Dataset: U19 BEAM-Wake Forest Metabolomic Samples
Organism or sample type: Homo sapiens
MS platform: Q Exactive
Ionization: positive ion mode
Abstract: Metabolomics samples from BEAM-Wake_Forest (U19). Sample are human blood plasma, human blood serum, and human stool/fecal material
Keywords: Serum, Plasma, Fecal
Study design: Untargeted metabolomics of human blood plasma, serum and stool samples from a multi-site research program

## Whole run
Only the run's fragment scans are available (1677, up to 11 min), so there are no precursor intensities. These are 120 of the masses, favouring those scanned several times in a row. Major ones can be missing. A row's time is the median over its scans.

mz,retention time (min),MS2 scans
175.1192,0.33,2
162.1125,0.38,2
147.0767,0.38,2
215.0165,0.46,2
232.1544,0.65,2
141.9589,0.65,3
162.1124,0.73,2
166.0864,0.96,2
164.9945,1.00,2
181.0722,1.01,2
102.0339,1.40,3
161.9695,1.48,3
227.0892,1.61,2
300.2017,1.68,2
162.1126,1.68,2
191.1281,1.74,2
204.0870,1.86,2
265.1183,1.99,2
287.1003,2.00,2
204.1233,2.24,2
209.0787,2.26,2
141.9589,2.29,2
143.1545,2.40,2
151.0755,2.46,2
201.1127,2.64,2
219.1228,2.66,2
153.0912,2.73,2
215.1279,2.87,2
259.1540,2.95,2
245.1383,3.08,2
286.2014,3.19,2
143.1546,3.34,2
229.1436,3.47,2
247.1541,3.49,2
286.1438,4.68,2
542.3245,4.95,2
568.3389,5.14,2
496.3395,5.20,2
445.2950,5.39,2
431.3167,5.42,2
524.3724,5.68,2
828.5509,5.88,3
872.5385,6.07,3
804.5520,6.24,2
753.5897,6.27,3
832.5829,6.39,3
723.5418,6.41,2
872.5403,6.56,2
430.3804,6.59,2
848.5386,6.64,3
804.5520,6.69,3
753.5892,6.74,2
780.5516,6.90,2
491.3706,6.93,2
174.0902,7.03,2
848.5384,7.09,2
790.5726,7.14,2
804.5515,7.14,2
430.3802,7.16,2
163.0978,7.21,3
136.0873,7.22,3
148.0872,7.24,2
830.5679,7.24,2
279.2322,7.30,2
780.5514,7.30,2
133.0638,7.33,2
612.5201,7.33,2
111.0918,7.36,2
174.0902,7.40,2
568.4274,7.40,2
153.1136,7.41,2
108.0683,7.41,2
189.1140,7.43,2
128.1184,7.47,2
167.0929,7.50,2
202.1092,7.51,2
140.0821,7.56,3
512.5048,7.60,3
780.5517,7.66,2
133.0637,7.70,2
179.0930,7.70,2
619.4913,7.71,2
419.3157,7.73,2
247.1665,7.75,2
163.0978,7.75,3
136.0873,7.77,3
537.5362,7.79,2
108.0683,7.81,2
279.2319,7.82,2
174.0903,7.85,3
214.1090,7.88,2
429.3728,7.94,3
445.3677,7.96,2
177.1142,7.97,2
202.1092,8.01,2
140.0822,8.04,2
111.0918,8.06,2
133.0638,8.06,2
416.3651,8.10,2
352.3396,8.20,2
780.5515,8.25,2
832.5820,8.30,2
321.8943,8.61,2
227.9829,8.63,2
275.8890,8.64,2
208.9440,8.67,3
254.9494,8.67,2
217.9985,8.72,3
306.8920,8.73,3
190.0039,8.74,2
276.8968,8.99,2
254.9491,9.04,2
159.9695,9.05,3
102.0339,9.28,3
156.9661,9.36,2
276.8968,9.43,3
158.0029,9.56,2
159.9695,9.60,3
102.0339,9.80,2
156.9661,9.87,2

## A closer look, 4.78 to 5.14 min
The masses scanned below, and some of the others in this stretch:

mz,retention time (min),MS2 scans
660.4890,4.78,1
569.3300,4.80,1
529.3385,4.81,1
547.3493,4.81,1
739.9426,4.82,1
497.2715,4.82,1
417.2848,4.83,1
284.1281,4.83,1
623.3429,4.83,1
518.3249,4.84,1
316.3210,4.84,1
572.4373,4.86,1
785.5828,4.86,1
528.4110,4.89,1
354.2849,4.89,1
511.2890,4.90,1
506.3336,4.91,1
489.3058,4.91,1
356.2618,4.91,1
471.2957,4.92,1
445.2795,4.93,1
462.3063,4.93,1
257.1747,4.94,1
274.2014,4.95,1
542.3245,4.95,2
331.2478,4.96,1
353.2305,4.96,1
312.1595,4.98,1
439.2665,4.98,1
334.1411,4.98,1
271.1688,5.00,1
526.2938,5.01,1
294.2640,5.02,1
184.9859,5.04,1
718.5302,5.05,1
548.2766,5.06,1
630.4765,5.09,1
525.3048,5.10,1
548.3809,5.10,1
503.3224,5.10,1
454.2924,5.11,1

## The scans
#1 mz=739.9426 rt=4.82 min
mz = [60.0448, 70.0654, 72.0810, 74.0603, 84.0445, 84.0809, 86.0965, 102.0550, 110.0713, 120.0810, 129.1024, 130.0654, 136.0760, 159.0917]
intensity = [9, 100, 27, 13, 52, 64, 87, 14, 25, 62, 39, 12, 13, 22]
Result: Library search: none. No formula scored well. Fragments with one fitting formula: 159.0917 C10H11N2+, 136.0760 C8H10NO+, 130.0654 C9H8N+, 129.1024 C6H13N2O+, 120.0810 C8H10N+, 110.0713 C5H8N3+, 102.0550 C4H8NO2+, 86.0965 C5H12N+, 84.0809 C5H10N+, 84.0445 C4H6NO+, 74.0603 C3H8NO+, 72.0810 C4H10N+, 70.0654 C4H8N+, 60.0448 C2H6NO+. Commonly read as 159.0917 (tryptophan immonium), 120.0810 (phenylalanine immonium), 110.0713 (histidine immonium), though other structures fit.

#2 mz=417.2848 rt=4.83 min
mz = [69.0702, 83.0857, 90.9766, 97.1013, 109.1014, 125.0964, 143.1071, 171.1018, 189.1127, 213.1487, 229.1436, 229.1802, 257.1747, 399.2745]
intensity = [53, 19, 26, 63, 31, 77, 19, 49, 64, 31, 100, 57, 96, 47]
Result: Level 4: C22H40O7 | [M+H]+.
Peaks: 69.0702 = C5H9+ | 83.0857 = C6H11+ | 97.1013 = C7H13+ | 109.1014 = C8H13+ | 125.0964 = C8H13O+ | 143.1071 = C8H15O2+ | 171.1018 = C9H15O3+ | 189.1127 = C9H17O4+ | 213.1487 = C12H21O3+ | 229.1436 = C12H21O4+ (loss of C10H20O3) | 229.1802 = C13H25O3+ (loss of C9H16O4) | 257.1747 = C14H25O4+ (loss of C8H16O3) | 399.2745 = C22H39O6+ (loss of H2O)

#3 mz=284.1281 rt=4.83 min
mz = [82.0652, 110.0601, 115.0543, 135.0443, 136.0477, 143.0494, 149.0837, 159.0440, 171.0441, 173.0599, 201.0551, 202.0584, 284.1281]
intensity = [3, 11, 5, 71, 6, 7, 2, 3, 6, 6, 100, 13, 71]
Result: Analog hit: Piperyline | O=C(C=CC=Cc1ccc2c(c1)OCO2)N1CCCC1 | [M+H]+ | delta +12.0000 | +C. Ion C17H18NO3+, neutral C17H17NO3. The scaffold is a hypothesis.
Peaks: 110.0601 = C6H8NO+ (loss of C11H10O2) | 115.0543 = C9H7+ (loss of C8H11NO3) | 135.0443 = C8H7O2+ (loss of C9H11NO) | 143.0494 = C10H7O+ (loss of C7H11NO2) | 159.0440 = C10H7O2+ (loss of C7H11NO) | 171.0441 = C11H7O2+ (loss of C6H11NO) | 173.0599 = C11H9O2+ (loss of C6H9NO) | 201.0551 = C12H9O3+ (loss of C5H9N) | 284.1281 = C17H18NO3+ precursor

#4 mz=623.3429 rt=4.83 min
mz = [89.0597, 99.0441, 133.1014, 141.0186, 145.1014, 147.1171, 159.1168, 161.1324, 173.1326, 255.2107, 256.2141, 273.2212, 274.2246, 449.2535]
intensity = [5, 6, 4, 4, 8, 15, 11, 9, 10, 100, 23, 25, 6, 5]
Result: Likely formula C33H50O11 ([M+H]+, ion C33H51O11+). Likely class: Steroids and steroid derivatives.
Ranked candidates for C33H50O11 [M+H]+: 14% CC1C2C(CC3C4CCC5CC(OC6OC(C(=O)O)C(O)C(O)C6O)CCC5(C)C4CCC32C)OC12CCC(C(=O)O)CO2 (in silico) | 86% other
Peaks: 89.0597 = C4H9O2+ | 99.0441 = C5H7O2+ | 141.0186 = C6H5O4+ | 145.1014 = C11H13+ | 147.1171 = C11H15+ | 159.1168 = C12H15+ | 161.1324 = C12H17+ | 173.1326 = C13H17+ | 255.2107 = C19H27+ | 273.2212 = C19H29O+ | 449.2535 = C25H37O7+ (loss of C8H14O4)

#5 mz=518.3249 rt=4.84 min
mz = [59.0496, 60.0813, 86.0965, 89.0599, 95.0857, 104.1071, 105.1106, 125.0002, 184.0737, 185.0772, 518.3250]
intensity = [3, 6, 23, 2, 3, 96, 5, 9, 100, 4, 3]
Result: Fragments are those of a lysophosphatidylcholine. Mass fits LPC 18:3, C26H48NO7P, as [M+H]+.
Peaks: 60.0813 = C3H10N+ | 86.0965 = C5H12N+ | 104.1071 = C5H14NO+ | 125.0002 = C2H6O4P+ | 184.0737 = C5H15NO4P+ | 518.3250 = C26H49NO7P+ precursor

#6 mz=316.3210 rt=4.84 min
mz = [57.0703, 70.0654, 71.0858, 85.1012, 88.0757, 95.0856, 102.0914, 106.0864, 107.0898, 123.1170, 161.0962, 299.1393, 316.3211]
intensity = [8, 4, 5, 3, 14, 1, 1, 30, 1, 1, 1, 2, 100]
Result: Ion formula C19H42NO2+; adduct and structure open.
Peaks: 57.0703 = C4H9+ | 71.0858 = C5H11+ | 85.1012 = C6H13+ | 316.3211 = C19H42NO2+ precursor

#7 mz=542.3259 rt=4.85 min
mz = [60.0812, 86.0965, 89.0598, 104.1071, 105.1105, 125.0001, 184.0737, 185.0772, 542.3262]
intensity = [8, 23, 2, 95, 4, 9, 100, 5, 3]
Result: Lipid: LPC 20:5 (C28H48NO7P, [M+H]+).
Peaks: 60.0812 = C3H10N+ | 86.0965 = C5H12N+ | 104.1071 = C5H14NO+ | 125.0001 = C2H6O4P+ | 184.0737 = C5H15NO4P+ | 542.3262 = C28H49NO7P+ precursor

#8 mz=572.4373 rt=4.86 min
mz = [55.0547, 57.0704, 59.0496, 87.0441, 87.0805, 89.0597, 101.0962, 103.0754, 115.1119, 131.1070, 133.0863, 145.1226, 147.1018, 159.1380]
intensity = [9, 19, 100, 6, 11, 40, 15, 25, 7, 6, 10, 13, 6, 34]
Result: Likely formula C28H58O10 ([M+NH4]+, ion C28H62NO10+). Likely class: Organooxygen compounds.
Peaks: 55.0547 = C4H7+ | 57.0704 = C4H9+ | 59.0496 = C3H7O+ | 87.0441 = C4H7O2+ | 87.0805 = C5H11O+ | 89.0597 = C4H9O2+ | 101.0962 = C6H13O+ | 103.0754 = C5H11O2+ | 115.1119 = C7H15O+ | 131.1070 = C7H15O2+ | 133.0863 = C6H13O3+ | 145.1226 = C8H17O2+ | 147.1018 = C7H15O3+ | 159.1380 = C9H19O2+

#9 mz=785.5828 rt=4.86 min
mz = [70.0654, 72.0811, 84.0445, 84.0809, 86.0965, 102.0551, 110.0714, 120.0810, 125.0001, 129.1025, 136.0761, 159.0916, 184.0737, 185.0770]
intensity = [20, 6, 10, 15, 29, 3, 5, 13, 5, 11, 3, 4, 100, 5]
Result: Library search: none. No formula scored well. Fragments with one fitting formula: 129.1025 C6H13N2O+, 120.0810 C8H10N+, 110.0714 C5H8N3+, 86.0965 C5H12N+, 84.0809 C5H10N+, 84.0445 C4H6NO+, 72.0811 C4H10N+, 70.0654 C4H8N+. Commonly read as 84.0809 (lysine or pipecolate immonium), 70.0654 (proline immonium), though other structures fit.

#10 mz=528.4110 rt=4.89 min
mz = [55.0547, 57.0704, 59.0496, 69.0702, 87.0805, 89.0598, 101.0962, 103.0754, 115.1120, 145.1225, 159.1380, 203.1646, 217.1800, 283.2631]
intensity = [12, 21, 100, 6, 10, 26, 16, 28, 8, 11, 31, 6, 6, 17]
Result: Likely formula C26H54O9 ([M+NH4]+, ion C26H58NO9+). Likely class: Organooxygen compounds.
Peaks: 55.0547 = C4H7+ | 57.0704 = C4H9+ | 59.0496 = C3H7O+ | 69.0702 = C5H9+ | 87.0805 = C5H11O+ | 89.0598 = C4H9O2+ | 101.0962 = C6H13O+ | 103.0754 = C5H11O2+ | 115.1120 = C7H15O+ | 145.1225 = C8H17O2+ | 159.1380 = C9H19O2+ | 203.1646 = C11H23O3+ | 217.1800 = C12H25O3+ | 283.2631 = C18H35O2+

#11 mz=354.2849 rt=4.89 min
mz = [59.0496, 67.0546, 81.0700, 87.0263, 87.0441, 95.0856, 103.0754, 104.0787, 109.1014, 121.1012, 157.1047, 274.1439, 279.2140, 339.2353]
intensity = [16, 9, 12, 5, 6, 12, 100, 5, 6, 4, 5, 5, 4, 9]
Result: [M+NH4]+ of C17H36O6; best candidate, uncertain: CCCCOCCOCCOCOCCOCCOCCCC.
Ranked candidates for C17H36O6 [M+NH4]+: 52% CCCCOCCOCCOCOCCOCCOCCCC | 6% CC(C)COCCOCCOCOCCOCCOCC(C)C | 42% other
Peaks: 59.0496 = C3H7O+ | 67.0546 = C5H7+ | 81.0700 = C6H9+ | 87.0441 = C4H7O2+ | 95.0856 = C7H11+ | 103.0754 = C5H11O2+ | 109.1014 = C8H13+

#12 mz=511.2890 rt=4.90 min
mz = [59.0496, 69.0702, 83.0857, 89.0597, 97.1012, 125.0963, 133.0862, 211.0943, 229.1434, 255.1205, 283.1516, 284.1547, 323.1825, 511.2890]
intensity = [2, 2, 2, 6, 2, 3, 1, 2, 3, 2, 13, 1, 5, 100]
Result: Likely formula C25H44O9 ([M+Na]+, ion C25H44NaO9+). This ion alone may not settle the call.
Peaks: 59.0496 = C3H7O+ | 69.0702 = C5H9+ | 83.0857 = C6H11+ | 89.0597 = C4H9O2+ | 97.1012 = C7H13+ | 125.0963 = C8H13O+ | 133.0862 = C6H13O3+ | 211.0943 = C9H16NaO4+ | 229.1434 = C12H21O4+ | 255.1205 = C11H20NaO5+ | 283.1516 = C13H24NaO5+ | 323.1825 = C16H28NaO5+ (loss of C9H16O4) | 511.2890 = C25H44NaO9+ precursor

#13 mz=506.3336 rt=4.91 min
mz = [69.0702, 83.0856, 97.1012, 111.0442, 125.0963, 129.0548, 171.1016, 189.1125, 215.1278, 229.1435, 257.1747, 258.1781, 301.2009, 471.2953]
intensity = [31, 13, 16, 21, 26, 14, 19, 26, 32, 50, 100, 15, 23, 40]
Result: Appears at about the same time as scan 12, and together they fit one molecule, C25H44O9, as [M+Na]+ there and [M+NH4]+ here. So this ion is probably C25H48NO9+.
Peaks: 69.0702 = C5H9+ | 83.0856 = C6H11+ | 97.1012 = C7H13+ | 111.0442 = C6H7O2+ | 125.0963 = C8H13O+ | 129.0548 = C6H9O3+ | 171.1016 = C9H15O3+ | 189.1125 = C9H17O4+ | 215.1278 = C11H19O4+ | 229.1435 = C12H21O4+ | 257.1747 = C14H25O4+ | 301.2009 = C16H29O5+ | 471.2953 = C25H43O8+ (loss of H2O + NH3)

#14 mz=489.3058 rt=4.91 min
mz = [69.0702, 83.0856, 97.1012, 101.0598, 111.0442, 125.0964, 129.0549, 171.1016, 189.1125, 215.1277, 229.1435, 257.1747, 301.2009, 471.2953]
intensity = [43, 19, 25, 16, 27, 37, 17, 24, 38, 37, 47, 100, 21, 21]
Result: Comes out with scan 12, and together they fit one molecule, C25H44O9, as [M+Na]+ there and [M+H]+ here. The ion is then C25H45O9+.
Peaks: 69.0702 = C5H9+ | 83.0856 = C6H11+ | 97.1012 = C7H13+ | 101.0598 = C5H9O2+ | 111.0442 = C6H7O2+ | 125.0964 = C8H13O+ | 129.0549 = C6H9O3+ | 171.1016 = C9H15O3+ | 189.1125 = C9H17O4+ | 215.1277 = C11H19O4+ | 229.1435 = C12H21O4+ | 257.1747 = C14H25O4+ | 301.2009 = C16H29O5+ (loss of C9H16O4) | 471.2953 = C25H43O8+ (loss of H2O)

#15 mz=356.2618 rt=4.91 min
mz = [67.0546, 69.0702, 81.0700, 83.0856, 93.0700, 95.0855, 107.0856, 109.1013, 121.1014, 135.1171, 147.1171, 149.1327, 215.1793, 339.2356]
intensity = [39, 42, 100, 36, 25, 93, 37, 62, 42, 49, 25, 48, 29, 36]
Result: Formula only (level 4): C20H37NO2S, [M+H]+.
Peaks: 67.0546 = C5H7+ | 69.0702 = C5H9+ | 81.0700 = C6H9+ | 83.0856 = C6H11+ | 93.0700 = C7H9+ | 95.0855 = C7H11+ | 107.0856 = C8H11+ | 109.1013 = C8H13+ | 121.1014 = C9H13+ | 135.1171 = C10H15+ | 147.1171 = C11H15+ | 149.1327 = C11H17+ | 339.2356 = C20H35O2S+ (loss of NH3)

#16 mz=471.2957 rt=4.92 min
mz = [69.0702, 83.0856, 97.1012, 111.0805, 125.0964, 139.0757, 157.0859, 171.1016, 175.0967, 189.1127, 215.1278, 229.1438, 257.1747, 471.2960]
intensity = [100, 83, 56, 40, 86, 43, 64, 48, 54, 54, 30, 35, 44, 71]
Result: Best ion formula, uncertain: C25H43O8+.
Peaks: 69.0702 = C5H9+ | 83.0856 = C6H11+ | 97.1012 = C7H13+ | 111.0805 = C7H11O+ | 125.0964 = C8H13O+ | 139.0757 = C8H11O2+ | 157.0859 = C8H13O3+ | 171.1016 = C9H15O3+ | 175.0967 = C8H15O4+ | 189.1127 = C9H17O4+ | 215.1278 = C11H19O4+ | 229.1438 = C12H21O4+ | 257.1747 = C14H25O4+ | 471.2960 = C25H43O8+ precursor

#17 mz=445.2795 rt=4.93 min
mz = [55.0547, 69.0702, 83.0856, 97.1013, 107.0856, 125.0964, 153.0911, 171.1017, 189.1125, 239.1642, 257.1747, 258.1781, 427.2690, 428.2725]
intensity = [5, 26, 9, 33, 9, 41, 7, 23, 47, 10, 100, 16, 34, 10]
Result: Likely formula C23H40O8 ([M+H]+, ion C23H41O8+).
Ranked candidates for C23H40O8 [M+H]+: 14% CC(C)(COC(=O)CCCCCCCC(=O)O)COC(=O)CCCCCCCC(=O)O (in silico) | 86% other
Peaks: 55.0547 = C4H7+ | 69.0702 = C5H9+ | 83.0856 = C6H11+ | 97.1013 = C7H13+ | 107.0856 = C8H11+ | 125.0964 = C8H13O+ | 153.0911 = C9H13O2+ | 171.1017 = C9H15O3+ | 189.1125 = C9H17O4+ | 239.1642 = C14H23O3+ | 257.1747 = C14H25O4+ (loss of C9H16O4) | 427.2690 = C23H39O7+ (loss of H2O)

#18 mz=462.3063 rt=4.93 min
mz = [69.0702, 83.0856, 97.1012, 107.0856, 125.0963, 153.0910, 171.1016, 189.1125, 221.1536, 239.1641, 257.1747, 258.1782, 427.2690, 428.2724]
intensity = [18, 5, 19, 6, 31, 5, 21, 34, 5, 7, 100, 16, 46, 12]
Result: Appears at about the same time as scan 17, and together they fit one molecule, C23H40O8, as [M+H]+ there and [M+NH4]+ here. The ion is then C23H44NO8+.
Ranked candidates for C23H40O8 [M+NH4]+: 13% CC(C)(COC(=O)CCCCCCCC(=O)O)COC(=O)CCCCCCCC(=O)O (in silico) | 3% O=C(O)CCCCCCCC(=O)OCCCCCOC(=O)CCCCCCCC(=O)O (in silico) | 84% other
Peaks: 69.0702 = C5H9+ | 83.0856 = C6H11+ | 97.1012 = C7H13+ | 107.0856 = C8H11+ | 125.0963 = C8H13O+ | 153.0910 = C9H13O2+ | 171.1016 = C9H15O3+ | 189.1125 = C9H17O4+ | 221.1536 = C14H21O2+ | 239.1641 = C14H23O3+ | 257.1747 = C14H25O4+ | 427.2690 = C23H39O7+ (loss of H2O + NH3)

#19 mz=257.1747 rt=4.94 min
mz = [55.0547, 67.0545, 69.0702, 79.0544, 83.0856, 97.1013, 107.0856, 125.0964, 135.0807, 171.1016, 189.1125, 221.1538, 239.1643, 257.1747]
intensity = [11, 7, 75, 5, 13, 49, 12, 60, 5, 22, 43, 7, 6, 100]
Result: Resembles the [M+H]+ spectrum of Azelaic acid (O=C(O)CCCCCCCC(=O)O, m/z 189.1121); the precursor differs by +C5H8. Formula C14H24O4, [M+H]+. The link is tentative.
Peaks: 55.0547 = C4H7+ | 67.0545 = C5H7+ (loss of C9H18O4) | 69.0702 = C5H9+ (loss of C9H16O4) | 79.0544 = C6H7+ (loss of C8H18O4) | 83.0856 = C6H11+ (loss of C8H14O4) | 97.1013 = C7H13+ (loss of C7H12O4) | 107.0856 = C8H11+ (loss of C6H14O4) | 125.0964 = C8H13O+ (loss of C6H12O3) | 135.0807 = C9H11O+ | 171.1016 = C9H15O3+ (loss of C5H10O) | 189.1125 = C9H17O4+ (loss of C5H8) | 221.1538 = C14H21O2+ (loss of 2 H2O) | 239.1643 = C14H23O3+ (loss of H2O) | 257.1747 = C14H25O4+ precursor

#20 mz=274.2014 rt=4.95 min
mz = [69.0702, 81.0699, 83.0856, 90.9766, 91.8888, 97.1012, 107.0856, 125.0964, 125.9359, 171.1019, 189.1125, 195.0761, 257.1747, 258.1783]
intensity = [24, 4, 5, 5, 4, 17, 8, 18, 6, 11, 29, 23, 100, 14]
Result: Appears at about the same time as scan 19, and the two masses fit one molecule, C14H24O4, as [M+H]+ there and [M+NH4]+ here. So this ion is probably C14H28NO4+.
Peaks: 69.0702 = C5H9+ | 83.0856 = C6H11+ (loss of C8H17NO4) | 97.1012 = C7H13+ (loss of C7H15NO4) | 107.0856 = C8H11+ | 125.0964 = C8H13O+ (loss of C6H15NO3) | 171.1019 = C9H15O3+ (loss of C5H13NO) | 189.1125 = C9H17O4+ (loss of C5H11N) | 257.1747 = C14H25O4+ (loss of NH3)

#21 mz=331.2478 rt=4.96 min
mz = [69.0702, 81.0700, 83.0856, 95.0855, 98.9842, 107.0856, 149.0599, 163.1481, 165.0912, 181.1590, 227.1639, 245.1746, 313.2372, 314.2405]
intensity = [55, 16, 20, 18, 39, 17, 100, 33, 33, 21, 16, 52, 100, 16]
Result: Likely formula C18H34O5 ([M+H]+, ion C18H35O5+).
Ranked candidates for C18H34O5 [M+H]+: 13% CC(C)(CO)COC(=O)CCCCCCCCCCCC(=O)O (in silico) | 8% 12-(6-hydroxyhexanoyloxy)dodecanoic acid, O=C(O)CCCCCCCCCCCOC(=O)CCCCCO | 5% 13-(5-hydroxypentoxy)-13-oxotridecanoic acid, O=C(O)CCCCCCCCCCCC(=O)OCCCCCO | 74% other
Peaks: 69.0702 = C5H9+ | 81.0700 = C6H9+ | 83.0856 = C6H11+ | 95.0855 = C7H11+ | 107.0856 = C8H11+ | 149.0599 = C9H9O2+ | 163.1481 = C12H19+ | 165.0912 = C10H13O2+ | 181.1590 = C12H21O+ (loss of C6H14O4) | 227.1639 = C13H23O3+ (loss of C5H12O2) | 245.1746 = C13H25O4+ (loss of C5H10O) | 313.2372 = C18H33O4+ (loss of H2O)

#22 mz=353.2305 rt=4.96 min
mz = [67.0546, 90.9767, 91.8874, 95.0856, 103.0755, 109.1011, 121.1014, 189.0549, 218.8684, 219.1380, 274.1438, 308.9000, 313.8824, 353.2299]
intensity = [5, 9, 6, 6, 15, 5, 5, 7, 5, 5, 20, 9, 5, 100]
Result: Appears at about the same time as scan 21, and together they fit one molecule, C18H34O5, as [M+H]+ there and [M+Na]+ here. That would make the ion C18H34NaO5+.

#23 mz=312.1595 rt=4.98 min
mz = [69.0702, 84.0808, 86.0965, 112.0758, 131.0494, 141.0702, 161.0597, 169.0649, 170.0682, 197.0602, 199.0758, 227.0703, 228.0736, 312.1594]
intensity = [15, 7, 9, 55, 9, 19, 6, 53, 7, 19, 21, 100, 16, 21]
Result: [M+H]+ of C19H21NO3, probably Piperettine, O=C(C=CC=CC=Cc1ccc2c(c1)OCO2)N1CCCCC1. Likely class: Benzodioxoles.
Ranked candidates for C19H21NO3 [M+H]+: 72% Piperettine, O=C(C=CC=CC=Cc1ccc2c(c1)OCO2)N1CCCCC1 | 28% other
Peaks: 69.0702 = C5H9+ | 84.0808 = C5H10N+ tetrahydropyridinium (piperidine type) | 86.0965 = C5H12N+ (*N1CCCCC1) | 112.0758 = C6H10NO+ (*C(=O)N1CCCCC1) | 131.0494 = C9H7O+ (loss of C10H15NO2) | 141.0702 = C11H9+ (loss of C8H13NO3) | 161.0597 = C10H9O2+ (loss of C9H13NO) | 169.0649 = C12H9O+ (loss of C7H13NO2) | 197.0602 = C13H9O2+ (loss of C6H13NO) | 199.0758 = C13H11O2+ (*C=CC=CC=Cc1ccc2c(c1)OCO2) | 227.0703 = C14H11O3+ (*C(=O)C=CC=CC=Cc1ccc2c(c1)OCO2) | 312.1594 = C19H22NO3+ precursor

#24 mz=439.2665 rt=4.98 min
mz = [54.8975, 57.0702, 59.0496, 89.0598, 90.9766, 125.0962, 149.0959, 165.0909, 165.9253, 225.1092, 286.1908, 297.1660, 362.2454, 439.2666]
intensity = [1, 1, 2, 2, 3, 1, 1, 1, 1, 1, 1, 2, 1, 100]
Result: Best ion formula, uncertain: C22H40NaO7+. This ion alone may not settle the call.
Peaks: 57.0702 = C4H9+ | 59.0496 = C3H7O+ | 89.0598 = C4H9O2+ | 125.0962 = C8H13O+ | 149.0959 = C10H13O+ | 165.0909 = C10H13O2+ | 225.1092 = C10H18NaO4+ | 362.2454 = C22H34O4+• | 439.2666 = C22H40NaO7+ precursor

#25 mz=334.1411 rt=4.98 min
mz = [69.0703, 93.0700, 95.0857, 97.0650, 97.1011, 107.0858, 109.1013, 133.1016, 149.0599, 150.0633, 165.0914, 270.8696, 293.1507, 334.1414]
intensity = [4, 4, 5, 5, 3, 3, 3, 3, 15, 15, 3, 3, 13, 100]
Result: Elutes with scan 23, and together they fit one molecule, C19H21NO3, as [M+H]+ there and [M+Na]+ here. That would make the ion C19H21NNaO3+.
Peaks: 69.0703 = C5H9+ | 93.0700 = C7H9+ | 95.0857 = C7H11+ | 97.0650 = C6H9O+ | 97.1011 = C7H13+ | 107.0858 = C8H11+ | 109.1013 = C8H13+ | 133.1016 = C10H13+ | 149.0599 = C9H9O2+ (loss of C10H12NNaO) | 165.0914 = C10H13O2+ (loss of C9H8NNaO) | 334.1414 = C19H21NNaO3+ precursor

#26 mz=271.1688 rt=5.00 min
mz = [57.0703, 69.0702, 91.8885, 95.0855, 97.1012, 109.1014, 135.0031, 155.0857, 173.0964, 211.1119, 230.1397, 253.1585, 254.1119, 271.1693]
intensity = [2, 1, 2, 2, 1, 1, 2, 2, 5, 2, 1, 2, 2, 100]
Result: Best ion formula, uncertain: C18H23O2+.
Peaks: 57.0703 = C4H9+ | 69.0702 = C5H9+ | 95.0855 = C7H11+ (loss of C11H12O2) | 97.1012 = C7H13+ (loss of C11H10O2) | 109.1014 = C8H13+ (loss of C10H10O2) | 155.0857 = C12H11+ (loss of C6H12O2) | 173.0964 = C12H13O+ (loss of C6H10O) | 211.1119 = C15H15O+ (loss of C3H8O) | 253.1585 = C18H21O+ (loss of H2O) | 271.1693 = C18H23O2+ precursor

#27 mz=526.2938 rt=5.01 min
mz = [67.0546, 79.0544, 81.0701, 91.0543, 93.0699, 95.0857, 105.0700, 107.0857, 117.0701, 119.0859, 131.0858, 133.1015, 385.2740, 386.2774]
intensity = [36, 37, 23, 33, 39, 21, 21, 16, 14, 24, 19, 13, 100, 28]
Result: Level 3: LPE 22:6 | C27H44NO7P | [M+H]+.
Peaks: 67.0546 = C5H7+ | 79.0544 = C6H7+ | 81.0701 = C6H9+ | 91.0543 = C7H7+ | 93.0699 = C7H9+ | 95.0857 = C7H11+ | 105.0700 = C8H9+ | 107.0857 = C8H11+ | 117.0701 = C9H9+ | 119.0859 = C9H11+ | 131.0858 = C10H11+ | 133.1015 = C10H13+ | 385.2740 = C25H37O3+ (loss of C2H8NO4P)

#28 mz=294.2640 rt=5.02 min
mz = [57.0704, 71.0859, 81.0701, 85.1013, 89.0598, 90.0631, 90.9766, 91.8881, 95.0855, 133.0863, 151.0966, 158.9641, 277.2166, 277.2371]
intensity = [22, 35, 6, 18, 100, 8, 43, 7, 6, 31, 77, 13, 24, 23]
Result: Likely formula C15H32O4 ([M+NH4]+, ion C15H36NO4+). Likely class: Organooxygen compounds.
Ranked candidates for C15H32O4 [M+NH4]+: 49% 2-[2-(2-nonoxyethoxy)ethoxy]ethanol, CCCCCCCCCOCCOCCOCCO | 4% 2-[2-[2-(7-methyloctoxy)ethoxy]ethoxy]ethanol, CC(C)CCCCCCOCCOCCOCCO | 4% 2-[2-[2-(6-methyloctoxy)ethoxy]ethoxy]ethanol, CCC(C)CCCCCOCCOCCOCCO | 43% other
Peaks: 57.0704 = C4H9+ | 71.0859 = C5H11+ | 81.0701 = C6H9+ | 85.1013 = C6H13+ | 95.0855 = C7H11+ | 151.0966 = C6H15O4+ (loss of C9H21N) | 277.2371 = C15H33O4+ (loss of NH3)

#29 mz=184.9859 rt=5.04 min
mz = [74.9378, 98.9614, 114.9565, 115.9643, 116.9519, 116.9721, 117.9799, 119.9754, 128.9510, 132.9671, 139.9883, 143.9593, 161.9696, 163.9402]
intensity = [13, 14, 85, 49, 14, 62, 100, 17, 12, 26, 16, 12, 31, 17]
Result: Reads as inorganic or metal-containing ion.

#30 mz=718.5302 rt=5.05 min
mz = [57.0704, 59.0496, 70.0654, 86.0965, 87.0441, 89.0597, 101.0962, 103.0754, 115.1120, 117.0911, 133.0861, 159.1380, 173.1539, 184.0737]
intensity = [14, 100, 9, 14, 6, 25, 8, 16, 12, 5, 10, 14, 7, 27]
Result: Likely formula C35H72O13 ([M+NH4]+, ion C35H76NO13+).
Peaks: 57.0704 = C4H9+ | 59.0496 = C3H7O+ | 87.0441 = C4H7O2+ | 89.0597 = C4H9O2+ | 101.0962 = C6H13O+ | 103.0754 = C5H11O2+ | 115.1120 = C7H15O+ | 117.0911 = C6H13O2+ | 133.0861 = C6H13O3+ | 159.1380 = C9H19O2+ | 173.1539 = C10H21O2+

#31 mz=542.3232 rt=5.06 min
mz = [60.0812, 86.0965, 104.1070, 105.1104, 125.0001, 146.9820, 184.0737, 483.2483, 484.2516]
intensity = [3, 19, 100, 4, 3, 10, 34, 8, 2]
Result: Likely the lipid LPC 20:5 (C28H48NO7P, [M+H]+).
Peaks: 86.0965 = C5H12N+ | 104.1070 = C5H14NO+ | 184.0737 = C5H15NO4P+

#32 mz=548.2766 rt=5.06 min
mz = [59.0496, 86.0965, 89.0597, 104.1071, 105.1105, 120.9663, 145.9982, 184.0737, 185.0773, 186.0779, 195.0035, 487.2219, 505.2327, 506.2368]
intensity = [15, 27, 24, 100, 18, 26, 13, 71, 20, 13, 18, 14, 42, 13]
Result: Appears at about the same time as scan 27, and together they fit one molecule, C27H44NO7P, as [M+H]+ there and [M+Na]+ here. Likely the lipid LPE 22:6 (C27H44NO7P, [M+Na]+). A better scan would help confirm this.
Peaks: 59.0496 = C3H7O+ | 86.0965 = C5H12N+ | 104.1071 = C5H14NO+ | 145.9982 = C2H6NNaO3P+ | 195.0035 = C3H9NaO6P+ | 487.2219 = C25H37NaO6P+ (loss of C2H7NO) | 505.2327 = C25H39NaO7P+ (loss of C2H5N)

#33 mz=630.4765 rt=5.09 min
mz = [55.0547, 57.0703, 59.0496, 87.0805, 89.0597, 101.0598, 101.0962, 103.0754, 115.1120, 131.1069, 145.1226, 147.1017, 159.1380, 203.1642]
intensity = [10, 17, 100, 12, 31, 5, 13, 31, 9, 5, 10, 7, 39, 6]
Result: Likely formula C31H64O11 ([M+NH4]+, ion C31H68NO11+). Likely class: Organooxygen compounds.
Peaks: 55.0547 = C4H7+ | 57.0703 = C4H9+ | 59.0496 = C3H7O+ | 87.0805 = C5H11O+ | 89.0597 = C4H9O2+ | 101.0598 = C5H9O2+ | 101.0962 = C6H13O+ | 103.0754 = C5H11O2+ | 115.1120 = C7H15O+ | 131.1069 = C7H15O2+ | 145.1226 = C8H17O2+ | 147.1017 = C7H15O3+ | 159.1380 = C9H19O2+ | 203.1642 = C11H23O3+

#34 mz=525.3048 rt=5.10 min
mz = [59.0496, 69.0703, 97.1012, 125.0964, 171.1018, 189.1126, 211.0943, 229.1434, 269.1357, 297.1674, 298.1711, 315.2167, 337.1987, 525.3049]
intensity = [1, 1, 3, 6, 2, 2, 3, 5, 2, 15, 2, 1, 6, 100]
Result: Best ion formula, uncertain: C26H46NaO9+. This ion alone may not settle the call.
Peaks: 59.0496 = C3H7O+ | 69.0703 = C5H9+ | 97.1012 = C7H13+ | 125.0964 = C8H13O+ | 171.1018 = C9H15O3+ | 189.1126 = C9H17O4+ | 211.0943 = C9H16NaO4+ | 229.1434 = C12H21O4+ | 269.1357 = C12H22NaO5+ | 297.1674 = C14H26NaO5+ | 315.2167 = C17H31O5+ | 337.1987 = C17H30NaO5+ (loss of C9H16O4) | 525.3049 = C26H46NaO9+ precursor

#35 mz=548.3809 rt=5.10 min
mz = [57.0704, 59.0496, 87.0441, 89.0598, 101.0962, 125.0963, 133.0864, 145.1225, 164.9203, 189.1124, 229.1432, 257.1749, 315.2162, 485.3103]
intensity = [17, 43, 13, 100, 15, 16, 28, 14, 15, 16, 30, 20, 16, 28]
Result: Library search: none. Candidate ion formulas, none certain: C28H54NO9+, score 0.22. Fragments with one fitting formula: 145.1225 C8H17O2+, 133.0864 C6H13O3+, 125.0963 C8H13O+, 101.0962 C6H13O+, 89.0598 C4H9O2+, 87.0441 C4H7O2+, 59.0496 C3H7O+, 57.0704 C4H9+. Commonly read as 133.0864 (polyethylene glycol unit), 89.0598 (polyethylene glycol unit), though other structures fit.

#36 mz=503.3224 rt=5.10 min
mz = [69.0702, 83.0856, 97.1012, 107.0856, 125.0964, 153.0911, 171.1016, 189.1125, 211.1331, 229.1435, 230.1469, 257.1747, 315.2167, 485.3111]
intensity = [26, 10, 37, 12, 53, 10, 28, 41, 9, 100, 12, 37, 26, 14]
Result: Likely formula C26H46O9 ([M+H]+, ion C26H47O9+).
Peaks: 69.0702 = C5H9+ | 83.0856 = C6H11+ | 97.1012 = C7H13+ | 107.0856 = C8H11+ | 125.0964 = C8H13O+ | 153.0911 = C9H13O2+ | 171.1016 = C9H15O3+ | 189.1125 = C9H17O4+ | 211.1331 = C12H19O3+ | 229.1435 = C12H21O4+ | 257.1747 = C14H25O4+ | 315.2167 = C17H31O5+ (loss of C9H16O4) | 485.3111 = C26H45O8+ (loss of H2O)

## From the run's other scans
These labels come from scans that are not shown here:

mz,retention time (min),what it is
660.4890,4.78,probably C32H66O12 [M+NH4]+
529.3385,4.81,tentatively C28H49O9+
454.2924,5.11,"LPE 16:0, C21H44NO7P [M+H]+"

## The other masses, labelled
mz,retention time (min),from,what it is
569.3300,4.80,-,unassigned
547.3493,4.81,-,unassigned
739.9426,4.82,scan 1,unassigned
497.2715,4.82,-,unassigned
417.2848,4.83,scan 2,probably C22H40O7 [M+H]+
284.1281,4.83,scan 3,probably C17H17NO3 [M+H]+
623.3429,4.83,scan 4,probably C33H50O11 [M+H]+
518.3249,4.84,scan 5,"LPC 18:3, C26H48NO7P [M+H]+"
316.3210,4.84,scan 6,C19H42NO2+
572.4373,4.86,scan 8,probably C28H58O10 [M+NH4]+
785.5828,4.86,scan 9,unassigned
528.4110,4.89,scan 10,probably C26H54O9 [M+NH4]+
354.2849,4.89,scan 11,"tentatively CCCCOCCOCCOCOCCOCCOCCCC, C17H36O6 [M+NH4]+, usually a lab contaminant"
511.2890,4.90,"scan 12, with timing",probably [M+Na]+ of the molecule that gives 489.3058 (C25H44O9)
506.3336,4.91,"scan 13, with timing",probably [M+NH4]+ of the molecule that gives 489.3058 (C25H44O9)
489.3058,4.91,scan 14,probably C25H44O9 [M+H]+
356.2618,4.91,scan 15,probably C20H37NO2S [M+H]+
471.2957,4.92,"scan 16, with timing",probably [M+H-H2O]+ of the molecule that gives 489.3058 (C25H44O9)
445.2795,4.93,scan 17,probably C23H40O8 [M+H]+
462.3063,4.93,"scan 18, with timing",probably [M+NH4]+ of the molecule that gives 445.2795 (C23H40O8)
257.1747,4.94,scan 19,probably C14H24O4 [M+H]+
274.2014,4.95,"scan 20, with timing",probably [M+NH4]+ of the molecule that gives 257.1747 (C14H24O4)
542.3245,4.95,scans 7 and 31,"LPC 20:5, C28H48NO7P [M+H]+"
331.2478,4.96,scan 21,probably C18H34O5 [M+H]+
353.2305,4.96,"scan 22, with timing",probably [M+Na]+ of the molecule that gives 331.2478 (C18H34O5)
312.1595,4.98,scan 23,"likely Piperettine, C19H21NO3 [M+H]+"
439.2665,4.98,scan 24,tentatively C22H40NaO7+
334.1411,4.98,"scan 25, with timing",probably [M+Na]+ of the molecule that gives 312.1595 (likely Piperettine)
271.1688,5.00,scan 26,tentatively C18H23O2+
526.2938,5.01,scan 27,"LPE 22:6, C27H44NO7P [M+H]+"
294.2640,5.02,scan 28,probably C15H32O4 [M+NH4]+
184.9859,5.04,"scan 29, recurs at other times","probably an inorganic or metal-containing ion (perhaps background, or a peak's tail)"
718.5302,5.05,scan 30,probably C35H72O13 [M+NH4]+
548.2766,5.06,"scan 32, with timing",probably [M+Na]+ of the molecule that gives 526.2938 (LPE 22:6)
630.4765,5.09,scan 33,probably C31H64O11 [M+NH4]+
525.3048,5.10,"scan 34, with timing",probably [M+Na]+ of the molecule that gives 503.3224 (C26H46O9)
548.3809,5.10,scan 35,unassigned
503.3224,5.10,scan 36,probably C26H46O9 [M+H]+

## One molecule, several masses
- At 4.91 min, 4 masses probably come from one molecule, C25H44O9: 489.3058 [M+H]+, 511.2890 [M+Na]+, 506.3336 [M+NH4]+ and 471.2957 [M+H-H2O]+.
- At 4.93 min, 2 masses probably come from one molecule, C23H40O8: 445.2795 [M+H]+ and 462.3063 [M+NH4]+.
- At 4.94 min, 2 masses probably come from one molecule, C14H24O4: 257.1747 [M+H]+ and 274.2014 [M+NH4]+.
- At 4.96 min, 2 masses probably come from one molecule, C18H34O5: 331.2478 [M+H]+ and 353.2305 [M+Na]+.
- At 4.98 min, 2 masses probably come from one molecule, likely Piperettine (C19H21NO3): 312.1595 [M+H]+ and 334.1411 [M+Na]+.
- At 5.01 min, 2 masses probably come from one molecule, LPE 22:6 (C27H44NO7P): 526.2938 [M+H]+ and 548.2766 [M+Na]+.
- At 5.10 min, 2 masses probably come from one molecule, C26H46O9: 503.3224 [M+H]+ and 525.3048 [M+Na]+.